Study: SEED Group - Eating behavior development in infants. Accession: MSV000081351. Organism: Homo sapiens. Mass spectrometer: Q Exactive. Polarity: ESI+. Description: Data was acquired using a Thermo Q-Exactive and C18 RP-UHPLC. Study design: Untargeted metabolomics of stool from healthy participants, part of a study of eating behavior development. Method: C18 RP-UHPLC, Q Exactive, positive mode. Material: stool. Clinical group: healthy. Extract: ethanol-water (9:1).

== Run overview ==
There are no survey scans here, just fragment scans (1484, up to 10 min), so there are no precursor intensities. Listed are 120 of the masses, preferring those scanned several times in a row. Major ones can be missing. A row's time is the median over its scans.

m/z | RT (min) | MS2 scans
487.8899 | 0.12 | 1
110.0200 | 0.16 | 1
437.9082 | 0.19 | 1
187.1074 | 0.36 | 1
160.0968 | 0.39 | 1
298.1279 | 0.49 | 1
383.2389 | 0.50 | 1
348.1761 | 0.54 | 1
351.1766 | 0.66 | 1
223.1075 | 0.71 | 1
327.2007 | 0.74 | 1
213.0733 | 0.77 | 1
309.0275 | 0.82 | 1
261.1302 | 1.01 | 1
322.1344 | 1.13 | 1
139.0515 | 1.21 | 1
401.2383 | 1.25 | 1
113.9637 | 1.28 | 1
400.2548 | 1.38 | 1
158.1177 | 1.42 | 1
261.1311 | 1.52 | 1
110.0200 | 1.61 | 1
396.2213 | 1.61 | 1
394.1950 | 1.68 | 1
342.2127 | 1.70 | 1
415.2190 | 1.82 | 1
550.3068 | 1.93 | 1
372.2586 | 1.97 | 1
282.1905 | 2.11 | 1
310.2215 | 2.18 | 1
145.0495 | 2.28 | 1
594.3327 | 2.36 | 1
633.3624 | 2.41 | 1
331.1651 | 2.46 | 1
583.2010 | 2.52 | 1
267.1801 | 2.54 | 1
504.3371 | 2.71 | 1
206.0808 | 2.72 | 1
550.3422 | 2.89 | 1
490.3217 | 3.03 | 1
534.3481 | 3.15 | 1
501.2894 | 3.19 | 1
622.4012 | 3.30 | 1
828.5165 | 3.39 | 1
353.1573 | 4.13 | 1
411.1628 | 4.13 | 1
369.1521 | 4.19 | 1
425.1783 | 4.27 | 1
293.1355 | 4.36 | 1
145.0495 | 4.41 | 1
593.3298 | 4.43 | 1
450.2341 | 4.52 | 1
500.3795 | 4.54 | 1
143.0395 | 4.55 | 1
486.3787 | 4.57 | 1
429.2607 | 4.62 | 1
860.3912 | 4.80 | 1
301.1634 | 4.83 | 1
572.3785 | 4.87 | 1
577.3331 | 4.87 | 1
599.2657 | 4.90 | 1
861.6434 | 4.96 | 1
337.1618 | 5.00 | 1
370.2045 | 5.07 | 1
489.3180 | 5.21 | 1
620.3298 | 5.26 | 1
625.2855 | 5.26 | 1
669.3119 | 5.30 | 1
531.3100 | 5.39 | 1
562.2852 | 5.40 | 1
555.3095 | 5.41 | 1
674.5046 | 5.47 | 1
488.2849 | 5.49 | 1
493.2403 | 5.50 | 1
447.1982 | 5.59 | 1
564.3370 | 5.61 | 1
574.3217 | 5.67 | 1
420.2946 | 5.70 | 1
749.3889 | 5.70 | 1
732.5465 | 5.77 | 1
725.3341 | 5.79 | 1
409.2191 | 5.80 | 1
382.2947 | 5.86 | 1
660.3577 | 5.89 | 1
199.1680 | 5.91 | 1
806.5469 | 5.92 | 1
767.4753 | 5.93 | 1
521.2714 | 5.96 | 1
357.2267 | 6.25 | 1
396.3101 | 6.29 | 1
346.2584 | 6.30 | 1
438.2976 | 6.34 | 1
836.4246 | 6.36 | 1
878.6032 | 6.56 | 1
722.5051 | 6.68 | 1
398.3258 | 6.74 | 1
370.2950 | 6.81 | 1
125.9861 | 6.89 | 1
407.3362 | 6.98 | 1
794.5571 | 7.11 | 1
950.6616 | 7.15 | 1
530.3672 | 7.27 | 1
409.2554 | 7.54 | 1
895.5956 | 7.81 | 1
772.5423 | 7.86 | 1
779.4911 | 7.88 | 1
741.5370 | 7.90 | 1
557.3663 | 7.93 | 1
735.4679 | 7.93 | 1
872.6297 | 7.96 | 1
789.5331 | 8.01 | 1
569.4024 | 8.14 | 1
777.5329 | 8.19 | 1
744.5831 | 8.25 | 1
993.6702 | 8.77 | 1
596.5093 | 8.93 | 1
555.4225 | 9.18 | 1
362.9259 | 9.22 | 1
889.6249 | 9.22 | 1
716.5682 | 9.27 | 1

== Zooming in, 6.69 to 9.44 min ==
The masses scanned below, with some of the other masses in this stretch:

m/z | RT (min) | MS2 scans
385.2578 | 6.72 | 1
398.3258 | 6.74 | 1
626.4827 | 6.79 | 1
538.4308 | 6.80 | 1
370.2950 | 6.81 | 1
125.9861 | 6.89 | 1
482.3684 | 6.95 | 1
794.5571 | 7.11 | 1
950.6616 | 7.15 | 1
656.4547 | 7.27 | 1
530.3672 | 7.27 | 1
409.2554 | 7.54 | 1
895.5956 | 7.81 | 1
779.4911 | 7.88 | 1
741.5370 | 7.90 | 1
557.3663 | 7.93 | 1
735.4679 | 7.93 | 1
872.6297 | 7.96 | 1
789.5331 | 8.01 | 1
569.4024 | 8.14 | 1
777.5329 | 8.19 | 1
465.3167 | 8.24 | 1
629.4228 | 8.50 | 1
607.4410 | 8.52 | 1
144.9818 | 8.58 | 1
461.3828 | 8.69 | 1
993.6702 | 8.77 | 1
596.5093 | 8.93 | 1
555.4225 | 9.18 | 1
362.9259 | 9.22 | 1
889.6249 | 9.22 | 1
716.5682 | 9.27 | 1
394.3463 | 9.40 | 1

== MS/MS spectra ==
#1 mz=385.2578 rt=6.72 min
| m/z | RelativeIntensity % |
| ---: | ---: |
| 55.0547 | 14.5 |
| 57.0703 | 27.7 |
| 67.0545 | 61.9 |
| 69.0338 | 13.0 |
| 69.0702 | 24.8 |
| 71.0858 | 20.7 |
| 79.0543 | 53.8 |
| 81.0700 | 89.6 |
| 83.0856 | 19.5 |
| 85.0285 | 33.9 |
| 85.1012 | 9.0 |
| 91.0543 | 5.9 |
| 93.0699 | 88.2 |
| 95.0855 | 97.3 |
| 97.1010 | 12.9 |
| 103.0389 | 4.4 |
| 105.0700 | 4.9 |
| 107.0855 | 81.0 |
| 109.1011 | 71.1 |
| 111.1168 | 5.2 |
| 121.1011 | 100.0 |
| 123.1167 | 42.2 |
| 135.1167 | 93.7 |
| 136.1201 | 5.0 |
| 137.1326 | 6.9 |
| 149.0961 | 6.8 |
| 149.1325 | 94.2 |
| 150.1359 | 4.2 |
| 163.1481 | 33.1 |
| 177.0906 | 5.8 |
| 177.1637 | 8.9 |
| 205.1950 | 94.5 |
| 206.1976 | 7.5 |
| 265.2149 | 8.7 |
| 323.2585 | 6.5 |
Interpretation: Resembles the [M+H]+ spectrum of FA 20:3;O2 (m/z 339.2530); the precursor differs by +CH2O2. 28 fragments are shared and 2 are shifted. That gives C21H36O6 ([M+H]+). Treat the relationship as a lead only.
Assigned peaks:
m/z 177.1637 C13H21+
m/z 177.0906 C11H13O2+
m/z 149.1325 C11H17+
m/z 149.0961 C10H13O+
m/z 137.1326 C10H17+
m/z 135.1167 C10H15+
m/z 123.1167 C9H15+
m/z 121.1011 C9H13+
m/z 111.1168 C8H15+
m/z 109.1011 C8H13+
m/z 107.0855 C8H11+
m/z 105.0700 C8H9+
m/z 103.0389 C4H7O3+
m/z 97.1010 C7H13+
m/z 95.0855 C7H11+
m/z 93.0699 C7H9+
m/z 91.0543 C7H7+
m/z 85.1012 C6H13+
m/z 85.0285 C4H5O2+
m/z 83.0856 C6H11+
m/z 81.0700 C6H9+
m/z 79.0543 C6H7+
m/z 71.0858 C5H11+
m/z 69.0702 C5H9+
m/z 67.0545 C5H7+
m/z 57.0703 C4H9+
m/z 55.0547 C4H7+

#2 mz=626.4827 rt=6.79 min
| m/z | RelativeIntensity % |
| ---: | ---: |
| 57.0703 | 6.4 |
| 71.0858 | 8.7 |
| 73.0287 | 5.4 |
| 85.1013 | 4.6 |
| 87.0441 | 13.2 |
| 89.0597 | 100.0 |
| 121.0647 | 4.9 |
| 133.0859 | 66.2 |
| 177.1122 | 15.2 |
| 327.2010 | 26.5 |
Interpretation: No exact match. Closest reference: Polidocanol, CCCCCCCCCCCCOCCOCCOCCOCCOCCOCCOCCOCCOCCO ([M+NH4]+ 600.4681), shifted by +26.0157 (+C2H2). (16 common, 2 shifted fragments) Formula C32H64O10, [M+NH4]+. The link is tentative.
Assigned peaks:
m/z 327.2010 C14H31O8+
m/z 177.1122 C8H17O4+
m/z 89.0597 C4H9O2+
m/z 87.0441 C4H7O2+
m/z 85.1013 C6H13+
m/z 71.0858 C5H11+
m/z 57.0703 C4H9+

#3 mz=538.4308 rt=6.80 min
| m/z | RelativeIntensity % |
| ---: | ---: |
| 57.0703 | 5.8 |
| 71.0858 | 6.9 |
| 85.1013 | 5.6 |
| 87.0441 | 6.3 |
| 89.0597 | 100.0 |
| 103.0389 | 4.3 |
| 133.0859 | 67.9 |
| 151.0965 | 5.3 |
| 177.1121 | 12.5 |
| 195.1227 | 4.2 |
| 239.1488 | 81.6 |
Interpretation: C28H60NO8+; most likely C28H56O8 as [M+NH4]+. No structure assigned.
Assigned peaks:
m/z 239.1488 C10H23O6+
m/z 195.1227 C8H19O5+
m/z 151.0965 C6H15O4+
m/z 103.0389 C4H7O3+
m/z 87.0441 C4H7O2+
m/z 85.1013 C6H13+
m/z 71.0858 C5H11+
m/z 57.0703 C4H9+

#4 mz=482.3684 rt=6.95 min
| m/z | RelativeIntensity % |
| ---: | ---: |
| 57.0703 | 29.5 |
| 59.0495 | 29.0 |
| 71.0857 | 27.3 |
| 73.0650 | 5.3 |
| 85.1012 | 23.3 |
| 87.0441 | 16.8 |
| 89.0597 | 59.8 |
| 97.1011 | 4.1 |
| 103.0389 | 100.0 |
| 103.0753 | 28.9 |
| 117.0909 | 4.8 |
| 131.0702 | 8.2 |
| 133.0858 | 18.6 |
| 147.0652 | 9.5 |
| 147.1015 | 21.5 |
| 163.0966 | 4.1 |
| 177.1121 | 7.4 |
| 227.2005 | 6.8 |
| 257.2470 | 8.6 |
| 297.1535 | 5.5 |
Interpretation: C24H52NO8+; most likely C24H48O8 as [M+NH4]+. No structure assigned.
Candidates for C24H48O8 [M+NH4]+, with the chance of each:
3,6,9,12,15,18-Hexaoxatriacontanoic acid, CCCCCCCCCCCCOCCOCCOCCOCCOCCOCC(=O)O: 0.24
CCCCCCCCOCCOCCOCCOCCOCCOCC(=O)OC(C)(C)C: 0.07
not listed: 0.69
Assigned peaks:
m/z 297.1535 C12H25O8+
m/z 257.2470 C16H33O2+
m/z 227.2005 C14H27O2+
m/z 177.1121 C8H17O4+
m/z 163.0966 C7H15O4+
m/z 147.1015 C7H15O3+
m/z 147.0652 C6H11O4+
m/z 131.0702 C6H11O3+
m/z 117.0909 C6H13O2+
m/z 103.0753 C5H11O2+
m/z 103.0389 C4H7O3+
m/z 97.1011 C7H13+
m/z 89.0597 C4H9O2+
m/z 87.0441 C4H7O2+
m/z 85.1012 C6H13+
m/z 73.0650 C4H9O+
m/z 71.0857 C5H11+
m/z 59.0495 C3H7O+
m/z 57.0703 C4H9+

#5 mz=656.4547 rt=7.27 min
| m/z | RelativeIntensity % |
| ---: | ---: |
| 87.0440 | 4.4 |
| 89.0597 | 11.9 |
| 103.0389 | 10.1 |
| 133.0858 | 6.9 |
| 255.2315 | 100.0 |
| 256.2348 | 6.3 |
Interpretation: C32H66NO12+; most likely C32H62O12 as [M+NH4]+. No structure assigned. Likely class: Carboxylic acids and derivatives.
Candidates for C32H62O12 [M+NH4]+, with the chance of each:
CCCCCCCCCCCCCC(=O)OCCOCCOCCOCCOCCOCCOCCOCCOCC(=O)O (in silico): 0.22
not listed: 0.78
Assigned peaks:
m/z 255.2315 C16H31O2+
m/z 103.0389 C4H7O3+
m/z 89.0597 C4H9O2+
m/z 87.0440 C4H7O2+

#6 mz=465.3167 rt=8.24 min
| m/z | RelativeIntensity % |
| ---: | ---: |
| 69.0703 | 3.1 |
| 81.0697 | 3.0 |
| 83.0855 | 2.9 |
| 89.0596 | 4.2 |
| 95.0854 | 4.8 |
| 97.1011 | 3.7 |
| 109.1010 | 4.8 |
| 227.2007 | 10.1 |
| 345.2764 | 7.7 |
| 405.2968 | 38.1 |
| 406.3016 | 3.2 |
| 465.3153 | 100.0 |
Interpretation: Precursor loses C2H4O2 to 405.2968. Low-mass fragments fit 109.1010 C8H13+, 97.1011 C7H13+, 95.0854 C7H11+, 89.0596 C4H9O2+, 83.0855 C6H11+, 81.0697 C6H9+, 69.0703 C5H9+. Formula candidates: C25H46NaO6+ 0.11.

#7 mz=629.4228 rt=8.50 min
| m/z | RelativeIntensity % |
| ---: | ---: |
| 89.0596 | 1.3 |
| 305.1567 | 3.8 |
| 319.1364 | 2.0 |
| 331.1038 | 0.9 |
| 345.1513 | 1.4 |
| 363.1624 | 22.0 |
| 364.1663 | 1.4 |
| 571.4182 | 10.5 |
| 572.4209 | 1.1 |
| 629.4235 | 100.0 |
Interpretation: Tentatively CCCCCCCCCCCCCCCCCC(=O)OCCOCCOCCOCCOCCOCCOCC(=O)O or a related isomer (C32H62O10, [M+Na]+). Likely class: Carboxylic acids and derivatives.
Assigned peaks:
m/z 629.4235 C32H62NaO10+ (precursor)
m/z 363.1624 C14H28NaO9+
m/z 345.1513 C14H26NaO8+
m/z 319.1364 C12H24NaO8+
m/z 305.1567 C12H26NaO7+
m/z 89.0596 C4H9O2+

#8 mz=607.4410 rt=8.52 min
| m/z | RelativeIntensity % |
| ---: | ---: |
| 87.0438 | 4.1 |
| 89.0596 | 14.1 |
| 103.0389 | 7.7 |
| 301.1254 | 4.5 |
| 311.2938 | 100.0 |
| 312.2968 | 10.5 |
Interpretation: Elutes with scan 7, and together they fit one molecule, C32H62O10, as [M+Na]+ there and [M+H]+ here. The ion is then C32H63O10+.
Assigned peaks:
m/z 311.2938 C20H39O2+
m/z 103.0389 C4H7O3+
m/z 89.0596 C4H9O2+
m/z 87.0438 C4H7O2+

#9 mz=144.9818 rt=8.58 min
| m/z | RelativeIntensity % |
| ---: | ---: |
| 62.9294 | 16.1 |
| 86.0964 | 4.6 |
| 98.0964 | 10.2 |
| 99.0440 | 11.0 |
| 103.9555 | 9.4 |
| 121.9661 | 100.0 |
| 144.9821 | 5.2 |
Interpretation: Reads as inorganic or metal-containing ion.

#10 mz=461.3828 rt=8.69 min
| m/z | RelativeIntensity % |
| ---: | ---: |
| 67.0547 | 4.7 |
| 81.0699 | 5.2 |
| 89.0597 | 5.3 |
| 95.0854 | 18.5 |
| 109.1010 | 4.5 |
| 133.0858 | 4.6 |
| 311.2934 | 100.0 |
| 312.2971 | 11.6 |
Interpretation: C26H53O6+; most likely C26H52O6 as [M+H]+. No structure assigned. Likely class: Fatty Acyls.
Candidates for C26H52O6 [M+H]+, with the chance of each:
2-[2-[2-(2-hydroxyethoxy)ethoxy]ethoxy]ethyl octadecanoate, CCCCCCCCCCCCCCCCCC(=O)OCCOCCOCCOCCO: 0.42
not listed: 0.58
Assigned peaks:
m/z 311.2934 C20H39O2+
m/z 109.1010 C8H13+
m/z 95.0854 C7H11+
m/z 81.0699 C6H9+
m/z 67.0547 C5H7+

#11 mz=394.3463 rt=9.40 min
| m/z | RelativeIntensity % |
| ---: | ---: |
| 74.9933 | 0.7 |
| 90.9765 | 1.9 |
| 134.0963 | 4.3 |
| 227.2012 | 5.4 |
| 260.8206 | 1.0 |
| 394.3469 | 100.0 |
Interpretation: Best ion formula, uncertain: C28H44N+.

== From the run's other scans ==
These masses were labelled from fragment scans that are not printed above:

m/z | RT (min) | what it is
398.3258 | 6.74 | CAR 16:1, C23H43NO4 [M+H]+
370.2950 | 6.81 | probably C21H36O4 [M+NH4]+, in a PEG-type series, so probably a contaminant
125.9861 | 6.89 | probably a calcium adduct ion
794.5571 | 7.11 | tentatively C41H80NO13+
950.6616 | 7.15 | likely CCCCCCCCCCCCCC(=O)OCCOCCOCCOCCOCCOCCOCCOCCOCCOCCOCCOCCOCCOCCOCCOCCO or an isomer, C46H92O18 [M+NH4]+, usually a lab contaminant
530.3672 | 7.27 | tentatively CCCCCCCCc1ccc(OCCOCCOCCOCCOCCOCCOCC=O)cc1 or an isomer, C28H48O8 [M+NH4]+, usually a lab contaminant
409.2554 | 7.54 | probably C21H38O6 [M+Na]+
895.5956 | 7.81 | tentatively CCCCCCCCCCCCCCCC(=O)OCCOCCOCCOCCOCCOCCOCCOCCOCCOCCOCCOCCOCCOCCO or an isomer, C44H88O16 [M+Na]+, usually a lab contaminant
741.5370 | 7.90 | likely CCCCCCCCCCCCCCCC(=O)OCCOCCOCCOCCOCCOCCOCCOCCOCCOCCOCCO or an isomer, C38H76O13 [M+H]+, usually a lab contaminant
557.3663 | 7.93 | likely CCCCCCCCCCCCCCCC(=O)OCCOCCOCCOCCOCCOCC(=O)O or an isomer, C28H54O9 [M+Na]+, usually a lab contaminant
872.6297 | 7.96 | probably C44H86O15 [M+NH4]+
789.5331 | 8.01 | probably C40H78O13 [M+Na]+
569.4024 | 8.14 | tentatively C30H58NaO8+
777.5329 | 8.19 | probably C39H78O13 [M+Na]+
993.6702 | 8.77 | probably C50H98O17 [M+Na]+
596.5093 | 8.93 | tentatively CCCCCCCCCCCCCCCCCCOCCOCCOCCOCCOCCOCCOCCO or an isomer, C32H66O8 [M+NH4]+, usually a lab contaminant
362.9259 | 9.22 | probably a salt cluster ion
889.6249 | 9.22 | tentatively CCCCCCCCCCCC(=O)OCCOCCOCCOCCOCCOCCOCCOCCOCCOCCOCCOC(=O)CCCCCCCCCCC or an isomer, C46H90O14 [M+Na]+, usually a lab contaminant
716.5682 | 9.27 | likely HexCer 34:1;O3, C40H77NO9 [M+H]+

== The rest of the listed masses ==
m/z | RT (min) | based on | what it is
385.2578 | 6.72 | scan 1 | probably C21H36O6 [M+H]+
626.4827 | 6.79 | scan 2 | probably C32H64O10 [M+NH4]+
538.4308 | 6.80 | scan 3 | probably C28H56O8 [M+NH4]+
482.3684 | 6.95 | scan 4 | probably C24H48O8 [M+NH4]+
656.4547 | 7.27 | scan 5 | probably C32H62O12 [M+NH4]+
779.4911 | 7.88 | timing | probably [M+K]+ of the molecule that gives 741.5370 (C38H76O13), usually a lab contaminant
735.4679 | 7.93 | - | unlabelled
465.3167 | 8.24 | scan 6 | unlabelled
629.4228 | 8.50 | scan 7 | tentatively CCCCCCCCCCCCCCCCCC(=O)OCCOCCOCCOCCOCCOCCOCC(=O)O or an isomer, C32H62O10 [M+Na]+, usually a lab contaminant
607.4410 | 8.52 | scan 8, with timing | probably [M+H]+ of the molecule that gives 629.4228 (C32H62O10), usually a lab contaminant
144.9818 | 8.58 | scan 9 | probably an inorganic or metal-containing ion
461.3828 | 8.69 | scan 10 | probably C26H52O6 [M+H]+
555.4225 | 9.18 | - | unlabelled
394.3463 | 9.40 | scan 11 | tentatively C28H44N+

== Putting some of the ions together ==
- At 7.90 min, 2 masses probably come from one molecule, likely CCCCCCCCCCCCCCCC(=O)OCCOCCOCCOCCOCCOCCOCCOCCOCCOCCOCCO or an isomer (C38H76O13), usually a lab contaminant: 741.5370 [M+H]+ and 779.4911 [M+K]+.
- At 8.50 min, 2 masses probably come from one molecule, tentatively CCCCCCCCCCCCCCCCCC(=O)OCCOCCOCCOCCOCCOCCOCC(=O)O or an isomer (C32H62O10), usually a lab contaminant: 629.4228 [M+Na]+ and 607.4410 [M+H]+.